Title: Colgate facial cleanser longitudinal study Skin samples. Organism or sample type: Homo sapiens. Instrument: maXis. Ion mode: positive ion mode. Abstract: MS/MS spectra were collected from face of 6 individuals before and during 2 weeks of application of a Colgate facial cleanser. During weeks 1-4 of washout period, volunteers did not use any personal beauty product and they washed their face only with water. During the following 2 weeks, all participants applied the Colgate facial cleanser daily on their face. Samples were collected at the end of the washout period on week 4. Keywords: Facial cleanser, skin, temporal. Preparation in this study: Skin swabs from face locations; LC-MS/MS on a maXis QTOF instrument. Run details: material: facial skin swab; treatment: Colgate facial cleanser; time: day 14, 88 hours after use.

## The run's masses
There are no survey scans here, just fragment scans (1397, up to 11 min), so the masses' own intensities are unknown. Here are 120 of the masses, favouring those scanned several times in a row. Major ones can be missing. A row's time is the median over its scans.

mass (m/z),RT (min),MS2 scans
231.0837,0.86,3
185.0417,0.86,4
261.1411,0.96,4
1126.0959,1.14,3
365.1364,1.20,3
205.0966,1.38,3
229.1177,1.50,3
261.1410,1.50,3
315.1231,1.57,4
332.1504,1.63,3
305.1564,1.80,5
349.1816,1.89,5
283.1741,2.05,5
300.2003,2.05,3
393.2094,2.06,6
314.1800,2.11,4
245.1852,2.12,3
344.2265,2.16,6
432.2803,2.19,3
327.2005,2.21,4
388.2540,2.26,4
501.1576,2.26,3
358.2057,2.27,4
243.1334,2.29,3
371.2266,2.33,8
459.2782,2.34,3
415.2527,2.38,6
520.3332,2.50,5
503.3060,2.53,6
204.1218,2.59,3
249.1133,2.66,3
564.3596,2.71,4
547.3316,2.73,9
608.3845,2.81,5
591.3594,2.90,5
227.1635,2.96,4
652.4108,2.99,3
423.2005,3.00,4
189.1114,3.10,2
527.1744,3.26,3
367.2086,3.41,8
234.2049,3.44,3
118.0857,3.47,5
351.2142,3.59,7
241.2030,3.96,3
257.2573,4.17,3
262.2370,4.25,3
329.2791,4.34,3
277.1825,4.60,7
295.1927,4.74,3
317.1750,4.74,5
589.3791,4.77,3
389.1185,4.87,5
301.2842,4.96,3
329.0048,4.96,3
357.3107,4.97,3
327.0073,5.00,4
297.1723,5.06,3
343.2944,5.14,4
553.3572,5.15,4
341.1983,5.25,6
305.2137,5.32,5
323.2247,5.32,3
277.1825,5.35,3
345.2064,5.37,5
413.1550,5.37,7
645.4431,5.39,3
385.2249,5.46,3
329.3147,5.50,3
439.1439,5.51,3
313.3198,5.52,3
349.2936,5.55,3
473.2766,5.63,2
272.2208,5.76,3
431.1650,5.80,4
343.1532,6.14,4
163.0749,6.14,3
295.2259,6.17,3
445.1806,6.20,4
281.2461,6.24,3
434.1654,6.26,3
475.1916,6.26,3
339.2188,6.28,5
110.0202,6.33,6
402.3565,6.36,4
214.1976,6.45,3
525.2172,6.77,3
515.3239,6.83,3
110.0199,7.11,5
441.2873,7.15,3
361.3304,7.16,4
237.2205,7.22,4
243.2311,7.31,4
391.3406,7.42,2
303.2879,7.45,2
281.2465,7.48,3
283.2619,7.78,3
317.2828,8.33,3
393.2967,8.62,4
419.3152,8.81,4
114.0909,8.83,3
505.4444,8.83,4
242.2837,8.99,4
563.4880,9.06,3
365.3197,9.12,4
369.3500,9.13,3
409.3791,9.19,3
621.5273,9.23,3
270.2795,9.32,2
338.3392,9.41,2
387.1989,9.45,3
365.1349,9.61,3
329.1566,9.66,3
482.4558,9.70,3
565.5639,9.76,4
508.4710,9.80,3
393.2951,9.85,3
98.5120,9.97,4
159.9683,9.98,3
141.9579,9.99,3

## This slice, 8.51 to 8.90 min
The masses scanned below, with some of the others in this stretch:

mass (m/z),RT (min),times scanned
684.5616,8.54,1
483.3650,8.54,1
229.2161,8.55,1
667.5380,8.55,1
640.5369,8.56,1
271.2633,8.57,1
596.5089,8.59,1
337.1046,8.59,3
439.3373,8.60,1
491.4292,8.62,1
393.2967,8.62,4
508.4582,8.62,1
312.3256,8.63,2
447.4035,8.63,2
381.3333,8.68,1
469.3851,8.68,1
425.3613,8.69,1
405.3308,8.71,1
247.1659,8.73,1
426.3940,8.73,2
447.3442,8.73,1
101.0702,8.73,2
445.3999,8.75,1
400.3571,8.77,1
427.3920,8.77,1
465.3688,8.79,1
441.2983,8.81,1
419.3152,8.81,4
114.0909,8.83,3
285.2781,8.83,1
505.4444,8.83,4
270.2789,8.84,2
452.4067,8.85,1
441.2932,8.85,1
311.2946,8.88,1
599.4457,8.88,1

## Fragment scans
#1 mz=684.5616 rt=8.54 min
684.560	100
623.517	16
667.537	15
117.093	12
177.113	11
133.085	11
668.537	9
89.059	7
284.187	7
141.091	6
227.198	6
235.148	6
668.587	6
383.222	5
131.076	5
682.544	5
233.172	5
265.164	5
Ion formula probably C36H78NO10+.

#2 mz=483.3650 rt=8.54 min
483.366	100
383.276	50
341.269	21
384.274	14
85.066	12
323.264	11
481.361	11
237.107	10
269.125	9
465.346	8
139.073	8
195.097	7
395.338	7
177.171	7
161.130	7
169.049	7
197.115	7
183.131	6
Small ions: 85.066 C5H9O+. No formula scored well. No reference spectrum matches.

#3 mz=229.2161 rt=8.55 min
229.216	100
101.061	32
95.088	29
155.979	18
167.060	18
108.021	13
The ion is C14H29O2+. A better scan would help confirm this.

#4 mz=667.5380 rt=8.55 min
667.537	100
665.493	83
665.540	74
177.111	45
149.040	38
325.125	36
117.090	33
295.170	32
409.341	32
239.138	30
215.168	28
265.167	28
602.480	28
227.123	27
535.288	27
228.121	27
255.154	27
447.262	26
Ion formula probably C36H75O10+. A better scan would help confirm this. Much of the strong signal is not assigned to this ion.

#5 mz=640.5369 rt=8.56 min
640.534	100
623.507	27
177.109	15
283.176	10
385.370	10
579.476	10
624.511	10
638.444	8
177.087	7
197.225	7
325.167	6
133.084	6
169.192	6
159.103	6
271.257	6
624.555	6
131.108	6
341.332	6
Ion formula probably C34H74NO9+. A better scan would help confirm this.

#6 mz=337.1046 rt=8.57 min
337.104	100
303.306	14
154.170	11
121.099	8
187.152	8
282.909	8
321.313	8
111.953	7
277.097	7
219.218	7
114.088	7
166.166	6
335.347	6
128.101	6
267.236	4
Ion formula probably C18H18NaO5+. A better scan would help confirm this.

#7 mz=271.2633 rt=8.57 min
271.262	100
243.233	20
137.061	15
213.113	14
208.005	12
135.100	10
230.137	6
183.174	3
C17H35O2+; most likely C17H34O2 as [M+H]+. No structure assigned.

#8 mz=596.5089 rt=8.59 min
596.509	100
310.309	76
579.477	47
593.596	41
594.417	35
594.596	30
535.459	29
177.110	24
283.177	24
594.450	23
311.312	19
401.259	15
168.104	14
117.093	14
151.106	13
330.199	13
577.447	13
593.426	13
Ion formula probably C32H70NO8+. A better scan would help confirm this.

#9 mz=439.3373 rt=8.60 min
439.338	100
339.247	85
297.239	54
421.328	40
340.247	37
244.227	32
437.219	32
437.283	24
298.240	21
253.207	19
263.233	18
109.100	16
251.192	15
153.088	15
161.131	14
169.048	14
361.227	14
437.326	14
Mass differences fit H2O to 421.328. No formula scored well. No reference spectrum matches.

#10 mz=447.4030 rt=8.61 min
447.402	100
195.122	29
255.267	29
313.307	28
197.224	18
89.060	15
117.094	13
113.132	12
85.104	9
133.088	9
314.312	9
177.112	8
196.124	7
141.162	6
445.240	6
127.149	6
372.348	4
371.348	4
C26H55O5+; most likely C26H54O5 as [M+H]+. No structure assigned. A better scan would help confirm this.
Structure candidates for C26H54O5 [M+H]+, most likely first:
  2-[2-[2-(2-octadecoxyethoxy)ethoxy]ethoxy]ethanol, CCCCCCCCCCCCCCCCCCOCCOCCOCCOCCO, p=0.27
  1-[2-[2-[2-(2-octoxyethoxy)ethoxy]ethoxy]ethoxy]decane, CCCCCCCCCCOCCOCCOCCOCCOCCCCCCCC, p=0.04
  1-[2-[2-[2-(2-hexoxyethoxy)ethoxy]ethoxy]ethoxy]dodecane, CCCCCCCCCCCCOCCOCCOCCOCCOCCCCCC, p=0.03
  1-[2-[2-[2-(2-pentoxyethoxy)ethoxy]ethoxy]ethoxy]tridecane, CCCCCCCCCCCCCOCCOCCOCCOCCOCCCCC, p=0.03
  none of these, p=0.63
Peaks:
  447.402 C26H55O5+ precursor
  313.307 C20H41O2+
  255.267 C17H35O+
  195.122 C8H19O5+
  141.162 C10H21+
  127.149 C9H19+
  113.132 C8H17+

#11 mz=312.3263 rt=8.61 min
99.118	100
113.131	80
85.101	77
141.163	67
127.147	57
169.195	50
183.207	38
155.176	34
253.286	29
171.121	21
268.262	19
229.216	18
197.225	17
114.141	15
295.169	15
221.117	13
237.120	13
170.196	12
Ion formula probably C20H42NO+. A better scan would help confirm this.
Peaks:
  268.262 C17H34NO+ loss of C3H8
  197.225 C14H29+
  169.195 C12H25+
  141.163 C10H21+
  127.147 C9H19+
  113.131 C8H17+
  85.101 C6H13+

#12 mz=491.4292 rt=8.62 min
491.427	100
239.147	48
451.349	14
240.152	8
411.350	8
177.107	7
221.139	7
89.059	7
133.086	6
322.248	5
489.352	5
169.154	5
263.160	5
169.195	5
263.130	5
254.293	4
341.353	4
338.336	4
Ion formula probably C28H59O6+.
Structure candidates for C28H58O6 [M+H]+, most likely first:
  2-[2-[2-[2-(2-octadecoxyethoxy)ethoxy]ethoxy]ethoxy]ethanol, CCCCCCCCCCCCCCCCCCOCCOCCOCCOCCOCCO, p=0.14
  CCCCCCCCCCOCCOCCOCCOCCOCCOCCCCCCCC, p=0.09
  CCCCCCCCCCCCOCCOCCOCCOCCOCCOCCCCCC, p=0.08
  CCCCCCCCCCCCCCCCCCOCC(COCCOCCOCCO)OC, p=0.07
  CC(C)CCCCCCCCCCCCCCCC(O)COCCOCCOCCOCCO, p=0.05
  none of these, p=0.57
Peaks:
  491.427 C28H59O6+ precursor
  411.350 C25H47O4+
  239.147 C10H23O6+
  169.195 C12H25+

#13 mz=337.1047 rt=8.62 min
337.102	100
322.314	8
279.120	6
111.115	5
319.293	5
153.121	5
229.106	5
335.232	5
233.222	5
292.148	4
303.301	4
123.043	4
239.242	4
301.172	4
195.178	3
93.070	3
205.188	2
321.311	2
Ion formula probably C18H18NaO5+. A better scan would help confirm this.

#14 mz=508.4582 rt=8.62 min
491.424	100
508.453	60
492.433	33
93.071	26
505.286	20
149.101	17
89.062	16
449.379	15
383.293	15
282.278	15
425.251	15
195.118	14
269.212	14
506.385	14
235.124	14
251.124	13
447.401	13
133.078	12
Small ions: 93.071 C7H9+. No formula scored well. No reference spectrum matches.

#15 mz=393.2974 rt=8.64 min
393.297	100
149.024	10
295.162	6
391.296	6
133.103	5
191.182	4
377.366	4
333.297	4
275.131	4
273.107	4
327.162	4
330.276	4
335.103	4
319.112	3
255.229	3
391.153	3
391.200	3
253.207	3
Ion formula probably C22H42NaO4+. This ion alone may not settle the call.

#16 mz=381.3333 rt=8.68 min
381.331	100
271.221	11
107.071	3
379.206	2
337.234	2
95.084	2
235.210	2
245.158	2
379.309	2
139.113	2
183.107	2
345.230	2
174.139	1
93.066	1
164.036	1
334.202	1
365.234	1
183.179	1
The ion is C22H46NaO3+. This ion alone may not settle the call.

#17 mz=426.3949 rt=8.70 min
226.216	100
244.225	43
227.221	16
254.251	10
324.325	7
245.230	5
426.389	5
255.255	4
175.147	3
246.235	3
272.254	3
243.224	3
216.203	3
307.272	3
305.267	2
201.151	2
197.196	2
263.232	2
Ion formula probably C26H52NO3+. A better scan would help confirm this.
Peaks:
  426.389 C26H52NO3+ precursor
  324.325 C21H42NO+
  244.225 C14H30NO2+
  226.216 C14H28NO+

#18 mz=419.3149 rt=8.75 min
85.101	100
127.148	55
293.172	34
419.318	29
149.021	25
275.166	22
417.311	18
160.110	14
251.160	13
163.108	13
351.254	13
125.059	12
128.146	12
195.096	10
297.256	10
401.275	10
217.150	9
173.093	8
Tentatively Bis(3,5,5-trimethylhexyl) phthalate, CC(CCOC(=O)c1ccccc1C(=O)OCCC(C)CC(C)(C)C)CC(C)(C)C or a related isomer (C26H42O4, [M+H]+). Likely class: Benzene and substituted derivatives.
Peaks:
  419.318 C26H43O4+ precursor
  351.254 C21H35O4+ loss of C5H8
  297.256 C22H33+
  275.166 C17H23O3+
  127.148 C9H19+
  125.059 C7H9O2+
  85.101 C6H13+

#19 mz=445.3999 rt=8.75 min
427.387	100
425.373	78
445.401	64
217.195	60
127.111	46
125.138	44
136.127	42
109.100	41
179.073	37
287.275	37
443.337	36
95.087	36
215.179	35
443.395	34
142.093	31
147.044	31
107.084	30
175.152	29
Ion formula probably C30H53O2+. This ion alone may not settle the call. Much of the strong signal is not assigned to this ion.

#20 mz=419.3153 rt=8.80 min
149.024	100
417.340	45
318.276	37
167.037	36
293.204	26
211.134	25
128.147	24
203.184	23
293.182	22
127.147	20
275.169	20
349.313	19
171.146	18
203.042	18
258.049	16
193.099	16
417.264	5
C26H43O4+; most likely C26H42O4 as [M+H]+. No structure assigned. Much of the strong signal is not assigned to this ion.

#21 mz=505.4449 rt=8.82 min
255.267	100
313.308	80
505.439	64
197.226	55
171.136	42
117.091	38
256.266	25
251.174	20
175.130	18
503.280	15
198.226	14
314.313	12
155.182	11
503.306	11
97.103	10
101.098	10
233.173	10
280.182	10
Candidate ion formulas, none certain: C29H61O6+ 0.53. The first would be C29H60O6 as [M+H]+. If C29H61O6+: assigned product ions: 313.308 C20H41O2+, 255.267 C17H35O+, 233.173 C12H25O4+, 197.226 C14H29+, 171.136 C10H19O2+, 117.091 C6H13O2+. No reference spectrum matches.

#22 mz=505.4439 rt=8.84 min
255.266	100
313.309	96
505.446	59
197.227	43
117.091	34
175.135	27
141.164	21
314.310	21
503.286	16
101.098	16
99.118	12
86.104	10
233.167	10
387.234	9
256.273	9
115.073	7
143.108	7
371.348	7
Small ions: 143.108 C8H15O2+, 141.164 C10H21+, 99.118 C7H15+. No formula scored well. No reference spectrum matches.

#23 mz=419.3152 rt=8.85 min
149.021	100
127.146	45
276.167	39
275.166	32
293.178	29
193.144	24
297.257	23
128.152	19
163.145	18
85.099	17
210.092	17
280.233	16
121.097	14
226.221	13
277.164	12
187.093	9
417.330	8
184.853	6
The ion is C26H43O4+. A better scan would help confirm this. Much of the strong signal is not assigned to this ion.

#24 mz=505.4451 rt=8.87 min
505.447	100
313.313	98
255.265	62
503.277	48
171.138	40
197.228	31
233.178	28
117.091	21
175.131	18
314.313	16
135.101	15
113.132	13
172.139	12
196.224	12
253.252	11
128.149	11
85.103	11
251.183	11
Ion formula probably C29H61O6+. A better scan would help confirm this.

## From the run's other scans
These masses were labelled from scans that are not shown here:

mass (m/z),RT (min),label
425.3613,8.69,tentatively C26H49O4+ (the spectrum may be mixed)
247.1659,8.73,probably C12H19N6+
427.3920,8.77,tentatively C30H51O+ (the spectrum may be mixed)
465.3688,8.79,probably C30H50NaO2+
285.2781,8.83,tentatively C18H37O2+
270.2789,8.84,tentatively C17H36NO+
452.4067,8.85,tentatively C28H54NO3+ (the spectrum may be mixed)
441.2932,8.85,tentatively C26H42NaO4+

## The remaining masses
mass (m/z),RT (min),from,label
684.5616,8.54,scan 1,tentatively C36H78NO10+
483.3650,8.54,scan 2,no label
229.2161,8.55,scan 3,probably C14H29O2+
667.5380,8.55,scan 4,tentatively C36H75O10+ (the spectrum may be mixed)
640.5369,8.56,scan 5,tentatively C34H74NO9+
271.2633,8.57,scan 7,probably C17H34O2 [M+H]+
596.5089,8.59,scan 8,tentatively C32H70NO8+
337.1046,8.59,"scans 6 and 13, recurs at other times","tentatively C18H18NaO5+ (perhaps background, or a peak's tail)"
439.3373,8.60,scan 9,no label
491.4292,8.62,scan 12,tentatively C28H59O6+
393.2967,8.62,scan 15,tentatively C22H42NaO4+
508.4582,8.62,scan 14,no label
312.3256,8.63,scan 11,tentatively C20H42NO+
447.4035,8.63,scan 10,probably C26H54O5 [M+H]+
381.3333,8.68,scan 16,probably C22H46NaO3+
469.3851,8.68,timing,probably [M+Na]+ of the molecule that gives 447.4035 (C26H54O5)
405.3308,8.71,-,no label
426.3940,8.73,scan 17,tentatively C26H52NO3+
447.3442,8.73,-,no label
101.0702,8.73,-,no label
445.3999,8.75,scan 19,tentatively C30H53O2+ (the spectrum may be mixed)
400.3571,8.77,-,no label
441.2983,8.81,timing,"probably [M+Na]+ of the molecule that gives 419.3152 (tentatively Bis(3,5,5-trimethylhexyl) phthalate or an isomer), usually a lab contaminant"
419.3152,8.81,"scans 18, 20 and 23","tentatively Bis(3,5,5-trimethylhexyl) phthalate or an isomer, C26H42O4 [M+H]+, usually a lab contaminant"
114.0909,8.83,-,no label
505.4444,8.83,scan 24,tentatively C29H61O6+
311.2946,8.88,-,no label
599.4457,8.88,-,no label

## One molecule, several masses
- At 8.63 min, 2 masses probably come from one molecule, C26H54O5: 447.4035 [M+H]+ and 469.3851 [M+Na]+.
- At 8.81 min, 2 masses probably come from one molecule, tentatively Bis(3,5,5-trimethylhexyl) phthalate or an isomer (C26H42O4), usually a lab contaminant: 419.3152 [M+H]+ and 441.2983 [M+Na]+.